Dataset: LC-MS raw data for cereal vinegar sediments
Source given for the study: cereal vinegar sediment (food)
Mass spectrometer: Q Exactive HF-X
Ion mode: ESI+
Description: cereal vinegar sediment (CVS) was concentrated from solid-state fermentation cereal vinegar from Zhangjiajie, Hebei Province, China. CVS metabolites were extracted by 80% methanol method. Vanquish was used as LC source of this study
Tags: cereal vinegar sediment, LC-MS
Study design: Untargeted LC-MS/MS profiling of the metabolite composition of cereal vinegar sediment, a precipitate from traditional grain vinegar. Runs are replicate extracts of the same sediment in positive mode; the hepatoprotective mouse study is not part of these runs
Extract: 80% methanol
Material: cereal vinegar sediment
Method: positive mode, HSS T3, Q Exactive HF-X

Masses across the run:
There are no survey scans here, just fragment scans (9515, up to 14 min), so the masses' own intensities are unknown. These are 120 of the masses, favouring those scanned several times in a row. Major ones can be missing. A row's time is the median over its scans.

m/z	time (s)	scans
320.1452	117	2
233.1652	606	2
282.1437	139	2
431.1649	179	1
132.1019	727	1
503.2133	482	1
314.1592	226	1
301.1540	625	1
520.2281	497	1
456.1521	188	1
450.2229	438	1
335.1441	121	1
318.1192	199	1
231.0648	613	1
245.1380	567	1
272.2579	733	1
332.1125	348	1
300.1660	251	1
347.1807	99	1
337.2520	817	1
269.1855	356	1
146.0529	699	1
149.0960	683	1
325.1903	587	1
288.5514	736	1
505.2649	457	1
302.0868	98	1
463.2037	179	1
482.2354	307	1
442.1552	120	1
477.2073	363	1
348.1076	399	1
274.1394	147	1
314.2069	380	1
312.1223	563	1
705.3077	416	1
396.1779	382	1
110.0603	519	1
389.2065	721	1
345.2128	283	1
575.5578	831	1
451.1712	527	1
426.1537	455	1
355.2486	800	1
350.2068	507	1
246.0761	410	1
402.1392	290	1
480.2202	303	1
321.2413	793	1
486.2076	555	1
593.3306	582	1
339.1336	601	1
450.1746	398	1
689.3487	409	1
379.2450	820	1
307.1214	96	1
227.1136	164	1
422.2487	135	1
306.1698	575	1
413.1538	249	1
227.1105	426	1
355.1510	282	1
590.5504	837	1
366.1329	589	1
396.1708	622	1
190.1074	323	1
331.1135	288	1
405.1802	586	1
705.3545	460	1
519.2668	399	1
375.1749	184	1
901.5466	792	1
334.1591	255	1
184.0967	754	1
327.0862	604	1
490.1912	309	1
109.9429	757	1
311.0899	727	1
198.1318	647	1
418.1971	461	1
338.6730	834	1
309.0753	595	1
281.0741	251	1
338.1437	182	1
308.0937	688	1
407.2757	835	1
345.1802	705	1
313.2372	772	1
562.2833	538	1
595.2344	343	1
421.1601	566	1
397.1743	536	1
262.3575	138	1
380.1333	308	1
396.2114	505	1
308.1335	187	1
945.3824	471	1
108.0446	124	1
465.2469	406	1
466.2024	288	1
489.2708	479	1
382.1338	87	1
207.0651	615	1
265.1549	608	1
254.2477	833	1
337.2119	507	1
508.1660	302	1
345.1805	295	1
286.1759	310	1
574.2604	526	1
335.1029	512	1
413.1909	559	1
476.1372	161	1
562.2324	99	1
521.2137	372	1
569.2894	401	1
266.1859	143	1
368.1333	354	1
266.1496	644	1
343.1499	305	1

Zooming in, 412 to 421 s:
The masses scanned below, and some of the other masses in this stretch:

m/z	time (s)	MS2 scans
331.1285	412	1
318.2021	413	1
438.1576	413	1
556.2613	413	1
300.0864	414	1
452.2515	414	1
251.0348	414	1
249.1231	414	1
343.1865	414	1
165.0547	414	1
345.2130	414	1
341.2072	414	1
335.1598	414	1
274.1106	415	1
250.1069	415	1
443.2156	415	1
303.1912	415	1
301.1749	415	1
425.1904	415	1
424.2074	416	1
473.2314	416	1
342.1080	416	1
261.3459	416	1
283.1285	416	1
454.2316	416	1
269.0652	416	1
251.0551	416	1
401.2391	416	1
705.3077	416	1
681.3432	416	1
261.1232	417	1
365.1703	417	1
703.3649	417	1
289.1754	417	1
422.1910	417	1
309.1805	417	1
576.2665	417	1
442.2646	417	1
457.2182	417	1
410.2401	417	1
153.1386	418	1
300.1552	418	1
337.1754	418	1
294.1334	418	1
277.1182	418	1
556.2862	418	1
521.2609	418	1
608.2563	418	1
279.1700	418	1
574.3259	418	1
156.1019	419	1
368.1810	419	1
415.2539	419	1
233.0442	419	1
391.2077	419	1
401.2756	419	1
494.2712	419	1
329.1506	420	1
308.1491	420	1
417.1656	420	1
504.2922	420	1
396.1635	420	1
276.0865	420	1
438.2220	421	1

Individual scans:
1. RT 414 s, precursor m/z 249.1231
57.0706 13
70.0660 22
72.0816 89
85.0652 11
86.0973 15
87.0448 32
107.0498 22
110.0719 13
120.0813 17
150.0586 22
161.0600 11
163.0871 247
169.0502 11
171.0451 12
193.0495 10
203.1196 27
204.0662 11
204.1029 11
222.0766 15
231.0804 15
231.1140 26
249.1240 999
Composition C13H17N2O3+; not identified further.
Annotated peaks: 249.1240 C13H17N2O3+ (precursor); 231.1140 C13H15N2O2+ loss of H2O; 204.1029 C12H14NO2+ loss of CH3NO; 204.0662 C11H10NO3+ loss of C2H7N; 203.1196 C12H15N2O+ loss of CH2O2; 171.0451 C11H7O2+; 163.0871 C9H11N2O+ loss of C4H6O2; 161.0600 C10H9O2+ loss of C3H8N2O; 120.0813 C8H10N+ loss of C5H7NO3; 107.0498 C7H7O+ loss of C6H10N2O2; 87.0448 C4H7O2+ loss of C9H10N2O; 86.0973 C5H12N+ loss of C8H5NO3; 85.0652 C5H9O+ loss of C8H8N2O2; 72.0816 C4H10N+ loss of C9H7NO3; 70.0660 C4H8N+ loss of C9H9NO3; 57.0706 C4H9+ loss of C9H8N2O3

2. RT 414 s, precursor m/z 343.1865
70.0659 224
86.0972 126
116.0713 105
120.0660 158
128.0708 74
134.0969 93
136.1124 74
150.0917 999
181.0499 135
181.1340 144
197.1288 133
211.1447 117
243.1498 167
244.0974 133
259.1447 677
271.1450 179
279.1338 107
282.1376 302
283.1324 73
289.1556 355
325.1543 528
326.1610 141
Ion C16H27N2O6+, likely [M+H]+ of C16H26N2O6; structure open.
Annotated peaks: 326.1610 C16H24NO6+ loss of NH3; 325.1543 C16H23NO6+•; 289.1556 C16H21N2O3+ loss of 3 H2O; 271.1450 C16H19N2O2+; 259.1447 C15H19N2O2+; 244.0974 C14H14NO3+; 243.1498 C15H19N2O+; 211.1447 C11H19N2O2+ loss of C5H8O4; 197.1288 C10H17N2O2+ loss of C6H10O4; 181.1340 C10H17N2O+ loss of C6H10O5; 181.0499 C9H9O4+ loss of C7H18N2O2; 150.0917 C9H12NO+ loss of C7H15NO5; 136.1124 C9H14N+; 134.0969 C9H12N+; 128.0708 C6H10NO2+; 120.0660 C4H10NO3+; 116.0713 C5H10NO2+; 86.0972 C5H12N+; 70.0659 C4H8N+

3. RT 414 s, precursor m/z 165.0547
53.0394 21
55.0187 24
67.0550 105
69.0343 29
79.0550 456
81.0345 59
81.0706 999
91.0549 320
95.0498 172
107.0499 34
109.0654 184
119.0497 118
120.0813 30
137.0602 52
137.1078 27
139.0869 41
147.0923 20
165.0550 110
Composition C9H9O3+; not identified further.
Annotated peaks: 165.0550 C9H9O3+ (precursor); 137.0602 C8H9O2+ loss of CO; 119.0497 C8H7O+ loss of CH2O2; 109.0654 C7H9O+ loss of C2O2; 95.0498 C6H7O+ loss of C3H2O2; 91.0549 C7H7+ loss of C2H2O3; 81.0706 C6H9+ loss of C3O3; 81.0345 C5H5O+ loss of C4H4O2; 79.0550 C6H7+ loss of C3H2O3; 67.0550 C5H7+ loss of C4H2O3

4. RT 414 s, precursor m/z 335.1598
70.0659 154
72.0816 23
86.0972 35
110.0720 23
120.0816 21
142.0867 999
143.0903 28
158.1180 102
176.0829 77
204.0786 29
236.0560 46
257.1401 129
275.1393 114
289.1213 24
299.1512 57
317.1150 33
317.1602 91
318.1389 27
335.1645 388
Ion C17H23N2O5+, likely [M+H]+ of C17H22N2O5; structure open. Class: Carboxylic acids and derivatives.
Annotated peaks: 335.1645 C17H23N2O5+ (precursor); 275.1393 C15H19N2O3+ loss of C2H4O2; 257.1401 C13H21O5+ loss of C4H2N2; 236.0560 C11H10NO5+ loss of C6H13N; 158.1180 C8H16NO2+ loss of C9H7NO3; 142.0867 C7H12NO2+ loss of C10H11NO3; 70.0659 C4H8N+

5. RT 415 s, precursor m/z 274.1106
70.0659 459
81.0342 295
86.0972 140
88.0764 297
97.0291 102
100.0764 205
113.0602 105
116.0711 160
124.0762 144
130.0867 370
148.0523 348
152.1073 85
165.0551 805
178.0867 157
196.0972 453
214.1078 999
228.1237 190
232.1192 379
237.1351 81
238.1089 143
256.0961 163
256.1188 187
Formula only (level 4): ion C12H20NO4S+; adduct uncertain.
Annotated peaks: 238.1089 C12H16NO4+; 228.1237 C11H18NO4+ loss of CH2S; 214.1078 C10H16NO4+ loss of C2H4S; 196.0972 C10H14NO3+ loss of C2H6OS; 178.0867 C10H12NO2+; 165.0551 C9H9O3+; 152.1073 C9H14NO+ loss of C3H6O3S; 148.0523 C9H8O2+•; 130.0867 C6H12NO2+ loss of C6H8O2S; 124.0762 C7H10NO+ loss of C5H10O3S; 116.0711 C5H10NO2+ loss of C7H10O2S; 113.0602 C6H9O2+ loss of C6H11NO2S; 100.0764 C5H10NO+ loss of C7H10O3S; 97.0291 C5H5O2+ loss of C7H15NO2S; 88.0764 C4H10NO+ loss of C8H10O3S; 86.0972 C5H12N+ loss of C7H8O4S; 81.0342 C5H5O+ loss of C7H15NO3S; 70.0659 C4H8N+

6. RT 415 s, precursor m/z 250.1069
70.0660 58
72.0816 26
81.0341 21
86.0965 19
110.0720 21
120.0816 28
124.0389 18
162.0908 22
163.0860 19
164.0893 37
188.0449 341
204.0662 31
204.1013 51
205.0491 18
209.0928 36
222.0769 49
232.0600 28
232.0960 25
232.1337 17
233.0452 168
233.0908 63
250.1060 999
Precursor loses C2H4 to 222.0769. By mass alone: 120.0816 C8H10N+, 110.0720 C5H8N3+, 86.0965 C5H12N+, 81.0341 C5H5O+, 72.0816 C4H10N+, 70.0660 C4H8N+. Often a marker: 70.0660 (proline immonium); isomers are possible. No formula scored well. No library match.

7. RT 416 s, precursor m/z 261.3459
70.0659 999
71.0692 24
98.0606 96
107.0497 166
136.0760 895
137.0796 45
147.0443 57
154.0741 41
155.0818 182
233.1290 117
No formula scored well. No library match.

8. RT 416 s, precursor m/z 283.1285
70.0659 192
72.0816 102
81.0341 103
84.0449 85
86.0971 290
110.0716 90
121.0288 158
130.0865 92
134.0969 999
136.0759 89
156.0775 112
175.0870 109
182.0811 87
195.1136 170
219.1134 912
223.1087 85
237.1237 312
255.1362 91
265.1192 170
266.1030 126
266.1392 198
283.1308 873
Ion C13H19N2O5+, likely [M+H]+ of C13H18N2O5; structure open.
Annotated peaks: 283.1308 C13H19N2O5+ (precursor); 266.1030 C13H16NO5+ loss of NH3; 265.1192 C13H17N2O4+ loss of H2O; 237.1237 C12H17N2O3+ loss of CH2O2; 223.1087 C11H15N2O3+ loss of C2H4O2; 219.1134 C12H15N2O2+ loss of CH2O2 + H2O; 195.1136 C10H15N2O2+ loss of C3H4O3; 182.0811 C9H12NO3+ loss of C4H7NO2; 175.0870 C10H11N2O+ loss of C3H8O4; 136.0759 C8H10NO+ loss of C5H9NO4; 134.0969 C9H12N+ loss of C4H7NO5; 130.0865 C6H12NO2+ loss of C7H7NO3; 121.0288 C7H5O2+ loss of C6H14N2O3; 86.0971 C5H12N+ loss of C8H7NO5; 84.0449 C4H6NO+ loss of C9H13NO4; 81.0341 C5H5O+; 72.0816 C4H10N+; 70.0659 C4H8N+

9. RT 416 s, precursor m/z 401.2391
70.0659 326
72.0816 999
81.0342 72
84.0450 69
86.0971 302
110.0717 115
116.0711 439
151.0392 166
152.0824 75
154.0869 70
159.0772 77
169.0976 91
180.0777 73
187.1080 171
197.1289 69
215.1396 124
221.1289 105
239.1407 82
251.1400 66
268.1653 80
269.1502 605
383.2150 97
Ion C18H33N4O6+, likely [M+H]+ of C18H32N4O6; structure open.
Annotated peaks: 269.1502 C13H21N2O4+ loss of C5H12N2O2; 251.1400 C13H19N2O3+ loss of C5H14N2O3; 239.1407 C12H19N2O3+ loss of C6H14N2O3; 221.1289 C12H17N2O2+ loss of C6H16N2O4; 215.1396 C10H19N2O3+ loss of C8H14N2O3; 197.1289 C10H17N2O2+; 187.1080 C8H15N2O3+; 180.0777 C8H10N3O2+; 169.0976 C8H13N2O2+; 159.0772 C6H11N2O3+; 154.0869 C8H12NO2+; 152.0824 C7H10N3O+; 151.0392 C8H7O3+; 116.0711 C5H10NO2+; 110.0717 C5H8N3+; 86.0971 C5H12N+; 84.0450 C4H6NO+; 81.0342 C5H5O+; 72.0816 C4H10N+; 70.0659 C4H8N+

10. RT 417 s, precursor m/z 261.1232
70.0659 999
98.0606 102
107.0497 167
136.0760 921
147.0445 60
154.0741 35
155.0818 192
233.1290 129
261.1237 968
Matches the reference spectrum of cyclo(tyrosyl-prolyl). Formula C14H16N2O3, ion [M+H]+, structure O=C1C(Cc2ccc(O)cc2)N=C(O)C2CCCN12. Compound class: Organic acids and derivatives > Carboxylic acids and derivatives.
Annotated peaks: 261.1237 C14H17N2O3+ (precursor); 233.1290 C13H17N2O2+ loss of CO; 155.0818 C7H11N2O2+ from *C1N=C(O)C2CCCN2C1=O; 147.0445 C9H7O2+ loss of C5H10N2O; 136.0760 C8H10NO+ tyrosine immonium; 107.0497 C7H7O+ hydroxybenzyl; 98.0606 C5H8NO+ loss of C9H9NO2; 70.0659 C4H8N+ pyrrolinium (proline/pyrrolidine immonium)

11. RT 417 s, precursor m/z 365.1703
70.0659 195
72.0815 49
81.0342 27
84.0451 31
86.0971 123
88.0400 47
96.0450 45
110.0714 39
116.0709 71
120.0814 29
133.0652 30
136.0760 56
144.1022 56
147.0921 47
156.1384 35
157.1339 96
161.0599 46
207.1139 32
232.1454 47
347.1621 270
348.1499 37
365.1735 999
Tentative composition C18H25N2O6+.
Annotated peaks: 365.1735 C18H25N2O6+ (precursor); 347.1621 C18H23N2O5+ loss of H2O; 207.1139 C11H15N2O2+ loss of C7H10O4; 161.0599 C10H9O2+; 157.1339 C8H17N2O+; 156.1384 C9H18NO+; 147.0921 C9H11N2+; 144.1022 C7H14NO2+; 136.0760 C8H10NO+; 133.0652 C9H9O+; 120.0814 C8H10N+; 116.0709 C5H10NO2+; 96.0450 C5H6NO+; 88.0400 C3H6NO2+; 86.0971 C5H12N+; 84.0451 C4H6NO+; 81.0342 C5H5O+; 72.0815 C4H10N+; 70.0659 C4H8N+

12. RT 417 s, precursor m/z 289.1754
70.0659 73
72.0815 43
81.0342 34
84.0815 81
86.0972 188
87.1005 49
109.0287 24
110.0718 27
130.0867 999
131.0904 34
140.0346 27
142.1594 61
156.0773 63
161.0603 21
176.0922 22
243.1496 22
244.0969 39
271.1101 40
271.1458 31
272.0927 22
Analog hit: ValylIsoleucine | CCC(C)C(NC(=O)C(N)C(C)C)C(=O)O | [M+H]+ | delta +58.0055 | +C2H2O2. Ion C13H25N2O5+, neutral C13H24N2O5. The link is tentative.
Annotated peaks: 130.0867 C6H12NO2+ loss of C7H13NO3; 86.0972 C5H12N+; 84.0815 C5H10N+; 72.0815 C4H10N+; 70.0659 C4H8N+

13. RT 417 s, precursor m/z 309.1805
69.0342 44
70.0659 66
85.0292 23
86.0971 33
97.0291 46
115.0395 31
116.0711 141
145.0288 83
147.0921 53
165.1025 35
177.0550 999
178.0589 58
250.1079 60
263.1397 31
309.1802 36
Tentative composition C16H25N2O4+. This ion alone may not settle the call.
Annotated peaks: 309.1802 C16H25N2O4+ (precursor); 250.1079 C13H16NO4+ loss of C3H9N; 177.0550 C10H9O3+ loss of C6H16N2O; 147.0921 C9H11N2+ loss of C7H14O4; 145.0288 C9H5O2+; 116.0711 C5H10NO2+ loss of C11H15NO2; 97.0291 C5H5O2+; 70.0659 C4H8N+; 69.0342 C4H5O+

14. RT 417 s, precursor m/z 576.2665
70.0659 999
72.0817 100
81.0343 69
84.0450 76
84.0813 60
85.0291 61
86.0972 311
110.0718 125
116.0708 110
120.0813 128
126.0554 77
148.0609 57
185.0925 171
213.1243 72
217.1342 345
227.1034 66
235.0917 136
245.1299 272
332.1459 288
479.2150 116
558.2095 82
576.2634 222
Ion C27H38N5O9+, likely [M+H]+ of C27H37N5O9; structure open. Class: Polypeptides.
Annotated peaks: 576.2634 C27H38N5O9+ (precursor); 479.2150 C22H31N4O8+ loss of C5H7NO; 332.1459 C13H22N3O7+; 245.1299 C14H17N2O2+; 227.1034 C10H15N2O4+; 217.1342 C13H17N2O+; 213.1243 C10H17N2O3+; 185.0925 C8H13N2O3+; 148.0609 C5H10NO4+; 126.0554 C6H8NO2+; 120.0813 C8H10N+; 116.0708 C5H10NO2+; 110.0718 C5H8N3+; 86.0972 C5H12N+; 85.0291 C4H5O2+; 84.0813 C5H10N+; 84.0450 C4H6NO+; 81.0343 C5H5O+; 72.0817 C4H10N+; 70.0659 C4H8N+

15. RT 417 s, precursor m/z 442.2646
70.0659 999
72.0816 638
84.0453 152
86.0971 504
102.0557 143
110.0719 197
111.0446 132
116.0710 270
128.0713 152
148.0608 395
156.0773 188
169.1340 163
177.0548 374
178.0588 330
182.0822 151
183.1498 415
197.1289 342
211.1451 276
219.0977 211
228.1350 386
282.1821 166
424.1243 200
Tentative composition C20H36N5O6+. This ion alone may not settle the call.
Annotated peaks: 282.1821 C14H24N3O3+ loss of C6H12N2O3; 228.1350 C10H18N3O3+; 219.0977 C8H15N2O5+; 211.1451 C11H19N2O2+; 197.1289 C10H17N2O2+; 183.1498 C10H19N2O+; 182.0822 C9H12NO3+; 177.0548 C10H9O3+; 169.1340 C9H17N2O+; 156.0773 C6H10N3O2+; 148.0608 C5H10NO4+; 128.0713 C6H10NO2+; 116.0710 C5H10NO2+; 111.0446 C6H7O2+; 110.0719 C5H8N3+; 102.0557 C4H8NO2+; 86.0971 C5H12N+; 84.0453 C4H6NO+; 72.0816 C4H10N+; 70.0659 C4H8N+

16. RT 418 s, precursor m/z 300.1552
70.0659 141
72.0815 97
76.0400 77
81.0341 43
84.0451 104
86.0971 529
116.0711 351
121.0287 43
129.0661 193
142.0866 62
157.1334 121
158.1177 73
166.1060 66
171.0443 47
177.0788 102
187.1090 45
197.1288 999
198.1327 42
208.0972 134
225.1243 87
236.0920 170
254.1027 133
Tentative composition C13H22N3O5+.
Annotated peaks: 254.1027 C12H16NO5+ loss of CH6N2; 236.0920 C12H14NO4+; 225.1243 C11H17N2O3+ loss of C2H5NO2; 208.0972 C11H14NO3+ loss of C2H8N2O2; 197.1288 C10H17N2O2+ loss of C3H5NO3; 187.1090 C8H15N2O3+ loss of C5H7NO2; 177.0788 C10H11NO2+•; 171.0443 C11H7O2+; 158.1177 C8H16NO2+ loss of C5H6N2O3; 157.1334 C8H17N2O+ loss of C5H5NO4; 142.0866 C7H12NO2+ loss of C6H10N2O3; 129.0661 C5H9N2O2+ loss of C8H13NO3; 121.0287 C7H5O2+ loss of C6H17N3O3; 116.0711 C5H10NO2+ loss of C8H12N2O3; 86.0971 C5H12N+; 84.0451 C4H6NO+; 81.0341 C5H5O+; 76.0400 C2H6NO2+; 72.0815 C4H10N+; 70.0659 C4H8N+

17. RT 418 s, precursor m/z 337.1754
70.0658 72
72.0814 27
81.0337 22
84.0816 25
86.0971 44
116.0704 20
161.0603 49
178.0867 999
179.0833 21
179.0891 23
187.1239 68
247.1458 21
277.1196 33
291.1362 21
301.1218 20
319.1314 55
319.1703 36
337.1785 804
Ion C17H25N2O5+, likely [M+H]+ of C17H24N2O5; structure open.
Annotated peaks: 337.1785 C17H25N2O5+ (precursor); 187.1239 C12H15N2+ loss of C5H10O5; 178.0867 C10H12NO2+ loss of C7H13NO3; 161.0603 C10H9O2+ loss of C7H16N2O3; 86.0971 C5H12N+; 70.0658 C4H8N+

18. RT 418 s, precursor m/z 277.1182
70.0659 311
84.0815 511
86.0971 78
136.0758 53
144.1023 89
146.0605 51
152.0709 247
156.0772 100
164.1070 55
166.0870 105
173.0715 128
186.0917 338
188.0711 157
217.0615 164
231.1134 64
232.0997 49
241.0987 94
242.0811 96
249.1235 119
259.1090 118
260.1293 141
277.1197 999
Composition C14H17N2O4+; not identified further.
Annotated peaks: 277.1197 C14H17N2O4+ (precursor); 259.1090 C14H15N2O3+ loss of H2O; 241.0987 C14H13N2O2+ loss of 2 H2O; 231.1134 C13H15N2O2+ loss of CH2O2; 217.0615 C11H9N2O3+ loss of C3H8O; 188.0711 C11H10NO2+ loss of C3H7NO2; 186.0917 C12H12NO+ loss of C2H5NO3; 173.0715 C10H9N2O+ loss of C4H8O3; 166.0870 C9H12NO2+ loss of C5H5NO2; 164.1070 C10H14NO+ loss of C4H3NO3; 152.0709 C8H10NO2+ loss of C6H7NO2; 146.0605 C9H8NO+ loss of C5H9NO3; 136.0758 C8H10NO+ loss of C6H7NO3; 86.0971 C5H12N+ loss of C9H5NO4; 84.0815 C5H10N+ loss of C9H7NO4; 70.0659 C4H8N+

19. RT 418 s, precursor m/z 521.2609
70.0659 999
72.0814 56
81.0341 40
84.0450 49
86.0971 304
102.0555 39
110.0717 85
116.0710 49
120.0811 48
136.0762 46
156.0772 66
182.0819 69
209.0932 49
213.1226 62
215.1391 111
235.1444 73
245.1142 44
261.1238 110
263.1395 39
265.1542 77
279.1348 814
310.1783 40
Ion C25H37N4O8+, likely [M+H]+ of C25H36N4O8; structure open.
Annotated peaks: 310.1783 C15H24N3O4+; 279.1348 C14H19N2O4+; 261.1238 C14H17N2O3+; 245.1142 C10H17N2O5+; 235.1444 C13H19N2O2+; 215.1391 C10H19N2O3+; 209.0932 C10H13N2O3+; 182.0819 C9H12NO3+; 156.0772 C6H10N3O2+; 136.0762 C8H10NO+; 120.0811 C8H10N+; 116.0710 C5H10NO2+; 110.0717 C5H8N3+; 86.0971 C5H12N+; 84.0450 C4H6NO+; 81.0341 C5H5O+; 72.0814 C4H10N+; 70.0659 C4H8N+

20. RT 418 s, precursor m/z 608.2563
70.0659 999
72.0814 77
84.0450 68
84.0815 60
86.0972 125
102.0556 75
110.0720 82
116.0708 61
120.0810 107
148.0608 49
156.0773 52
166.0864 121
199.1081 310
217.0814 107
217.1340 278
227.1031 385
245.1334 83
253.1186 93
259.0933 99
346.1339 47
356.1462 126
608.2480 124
Ion C27H38N5O11+, likely [M+H]+ of C27H37N5O11; structure open. Class: Polypeptides.
Annotated peaks: 356.1462 C15H22N3O7+; 259.0933 C10H15N2O6+; 253.1186 C12H17N2O4+; 245.1334 C19H17+; 227.1031 C10H15N2O4+; 217.1340 C13H17N2O+; 217.0814 C6H11N5O4+•; 199.1081 C9H15N2O3+; 166.0864 C9H12NO2+; 156.0773 C6H10N3O2+; 148.0608 C5H10NO4+; 120.0810 C8H10N+; 116.0708 C5H10NO2+; 110.0720 C5H8N3+; 102.0556 C4H8NO2+; 86.0972 C5H12N+; 84.0815 C5H10N+; 84.0450 C4H6NO+; 72.0814 C4H10N+; 70.0659 C4H8N+

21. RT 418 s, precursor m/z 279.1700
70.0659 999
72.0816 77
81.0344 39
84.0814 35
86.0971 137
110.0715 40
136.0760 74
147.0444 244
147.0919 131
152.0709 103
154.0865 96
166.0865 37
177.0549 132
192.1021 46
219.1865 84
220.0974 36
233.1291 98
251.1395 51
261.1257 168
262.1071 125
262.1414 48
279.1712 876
Tentative composition C15H23N2O3+.
Annotated peaks: 279.1712 C15H23N2O3+ (precursor); 251.1395 C13H19N2O3+ loss of C2H4; 233.1291 C13H17N2O2+ loss of C2H6O; 192.1021 C11H14NO2+ loss of C4H9NO; 177.0549 C10H9O3+ loss of C5H14N2; 154.0865 C8H12NO2+ loss of C7H11NO; 152.0709 C8H10NO2+ loss of C7H13NO; 147.0919 C9H11N2+ loss of C6H12O3; 147.0444 C9H7O2+ loss of C6H16N2O; 136.0760 C8H10NO+ loss of C7H13NO2; 86.0971 C5H12N+ loss of C10H11NO3; 72.0816 C4H10N+; 70.0659 C4H8N+

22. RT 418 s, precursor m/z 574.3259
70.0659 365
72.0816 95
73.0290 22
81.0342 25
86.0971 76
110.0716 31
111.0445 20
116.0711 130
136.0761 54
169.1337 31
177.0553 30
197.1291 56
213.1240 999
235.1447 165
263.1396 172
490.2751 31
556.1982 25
Ion C29H44N5O7+, likely [M+H]+ of C29H43N5O7; structure open. Class: Polypeptides.
Annotated peaks: 263.1396 C14H19N2O3+; 235.1447 C13H19N2O2+; 213.1240 C10H17N2O3+; 197.1291 C10H17N2O2+; 136.0761 C8H10NO+; 116.0711 C5H10NO2+; 86.0971 C5H12N+; 72.0816 C4H10N+; 70.0659 C4H8N+

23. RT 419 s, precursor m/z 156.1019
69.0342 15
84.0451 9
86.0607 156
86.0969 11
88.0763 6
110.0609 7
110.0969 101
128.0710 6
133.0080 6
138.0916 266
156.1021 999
Ion C8H14NO2+, likely [M+H]+ of C8H13NO2; structure open.
Annotated peaks: 156.1021 C8H14NO2+ (precursor); 138.0916 C8H12NO+ loss of H2O; 110.0969 C7H12N+ loss of CH2O2; 86.0969 C5H12N+ loss of C3H2O2; 86.0607 C4H8NO+ loss of C4H6O; 69.0342 C4H5O+ loss of C4H9NO

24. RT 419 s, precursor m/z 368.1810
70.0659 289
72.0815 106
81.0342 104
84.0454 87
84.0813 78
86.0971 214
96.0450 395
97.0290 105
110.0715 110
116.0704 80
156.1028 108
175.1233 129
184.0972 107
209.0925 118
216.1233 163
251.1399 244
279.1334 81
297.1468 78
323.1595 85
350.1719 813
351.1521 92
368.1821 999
Composition C17H26N3O6+; not identified further.
Annotated peaks: 368.1821 C17H26N3O6+ (precursor); 350.1719 C17H24N3O5+ loss of H2O; 297.1468 C14H21N2O5+ loss of C3H5NO; 251.1399 C13H19N2O3+ loss of C4H7NO3; 216.1233 C10H18NO4+ loss of C7H8N2O2; 209.0925 C10H13N2O3+ loss of C7H13NO3; 184.0972 C9H14NO3+ loss of C8H12N2O3; 175.1233 C11H15N2+ loss of C6H11NO6; 156.1028 C8H14NO2+; 116.0704 C5H10NO2+; 110.0715 C5H8N3+; 97.0290 C5H5O2+; 96.0450 C5H6NO+; 86.0971 C5H12N+; 84.0813 C5H10N+; 84.0454 C4H6NO+; 81.0342 C5H5O+; 72.0815 C4H10N+; 70.0659 C4H8N+

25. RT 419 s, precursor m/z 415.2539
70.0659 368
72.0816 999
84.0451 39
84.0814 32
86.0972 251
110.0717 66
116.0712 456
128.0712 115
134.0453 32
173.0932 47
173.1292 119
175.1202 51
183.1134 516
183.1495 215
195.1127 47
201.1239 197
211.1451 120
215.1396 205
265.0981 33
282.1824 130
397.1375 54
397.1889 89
Ion C19H35N4O6+, likely [M+H]+ of C19H34N4O6; structure open. Class: Polypeptides.
Annotated peaks: 282.1824 C14H24N3O3+ loss of C5H11NO3; 215.1396 C10H19N2O3+; 211.1451 C11H19N2O2+; 201.1239 C9H17N2O3+; 183.1495 C10H19N2O+; 183.1134 C9H15N2O2+; 175.1202 C6H15N4O2+; 173.1292 C8H17N2O2+; 173.0932 C7H13N2O3+; 128.0712 C6H10NO2+; 116.0712 C5H10NO2+; 110.0717 C5H8N3+; 86.0972 C5H12N+; 72.0816 C4H10N+; 70.0659 C4H8N+
Possible structures for C19H34N4O6 [M+H]+ (probability): CCC(C)C(N)C(=O)NC(CO)C(=O)NC(C(=O)N1CCCC1C(=O)O)C(C)C (in silico) 16%; something else 84%

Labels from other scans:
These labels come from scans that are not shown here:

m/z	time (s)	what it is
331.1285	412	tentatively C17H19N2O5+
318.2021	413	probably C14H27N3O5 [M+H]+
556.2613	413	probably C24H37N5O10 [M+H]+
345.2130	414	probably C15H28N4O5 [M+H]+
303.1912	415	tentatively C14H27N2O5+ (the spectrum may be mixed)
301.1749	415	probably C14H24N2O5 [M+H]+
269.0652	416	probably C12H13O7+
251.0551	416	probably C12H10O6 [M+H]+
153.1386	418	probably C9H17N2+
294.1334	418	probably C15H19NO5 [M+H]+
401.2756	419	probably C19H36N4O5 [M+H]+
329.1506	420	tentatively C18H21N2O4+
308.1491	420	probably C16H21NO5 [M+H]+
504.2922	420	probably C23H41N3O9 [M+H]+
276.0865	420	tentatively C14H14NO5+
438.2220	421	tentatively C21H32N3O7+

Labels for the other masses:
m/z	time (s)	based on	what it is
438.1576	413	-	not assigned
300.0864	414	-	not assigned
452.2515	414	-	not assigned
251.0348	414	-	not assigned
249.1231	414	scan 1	C13H17N2O3+
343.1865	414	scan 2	probably C16H26N2O6 [M+H]+
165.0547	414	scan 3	C9H9O3+
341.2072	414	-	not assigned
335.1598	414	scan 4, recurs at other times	probably C17H22N2O5 [M+H]+ (perhaps background, or a peak's tail)
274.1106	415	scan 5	C12H20NO4S+
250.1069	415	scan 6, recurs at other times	not assigned (perhaps background, or a peak's tail)
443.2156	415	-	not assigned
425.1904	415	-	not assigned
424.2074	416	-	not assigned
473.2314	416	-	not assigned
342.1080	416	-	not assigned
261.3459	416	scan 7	not assigned
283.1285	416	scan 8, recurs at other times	probably C13H18N2O5 [M+H]+ (perhaps background, or a peak's tail)
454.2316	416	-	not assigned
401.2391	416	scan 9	probably C18H32N4O6 [M+H]+
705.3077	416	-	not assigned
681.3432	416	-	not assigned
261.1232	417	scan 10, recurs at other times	putatively cyclo(tyrosyl-prolyl), C14H16N2O3 [M+H]+ (perhaps background, or a peak's tail)
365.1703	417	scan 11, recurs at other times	tentatively C18H25N2O6+ (perhaps background, or a peak's tail)
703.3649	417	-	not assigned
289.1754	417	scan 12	probably C13H24N2O5 [M+H]+
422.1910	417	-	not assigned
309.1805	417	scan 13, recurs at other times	tentatively C16H25N2O4+ (perhaps background, or a peak's tail)
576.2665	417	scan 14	probably C27H37N5O9 [M+H]+
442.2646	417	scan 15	tentatively C20H36N5O6+
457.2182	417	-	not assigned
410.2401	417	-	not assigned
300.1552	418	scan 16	tentatively C13H22N3O5+
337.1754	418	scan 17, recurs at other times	probably C17H24N2O5 [M+H]+ (perhaps background, or a peak's tail)
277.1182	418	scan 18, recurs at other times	C14H17N2O4+ (perhaps background, or a peak's tail)
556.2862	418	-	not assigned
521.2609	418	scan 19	probably C25H36N4O8 [M+H]+
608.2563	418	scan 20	probably C27H37N5O11 [M+H]+
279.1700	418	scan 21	tentatively C15H23N2O3+
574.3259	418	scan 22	probably C29H43N5O7 [M+H]+
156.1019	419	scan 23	probably C8H13NO2 [M+H]+
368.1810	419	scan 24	C17H26N3O6+
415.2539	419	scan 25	probably C19H34N4O6 [M+H]+
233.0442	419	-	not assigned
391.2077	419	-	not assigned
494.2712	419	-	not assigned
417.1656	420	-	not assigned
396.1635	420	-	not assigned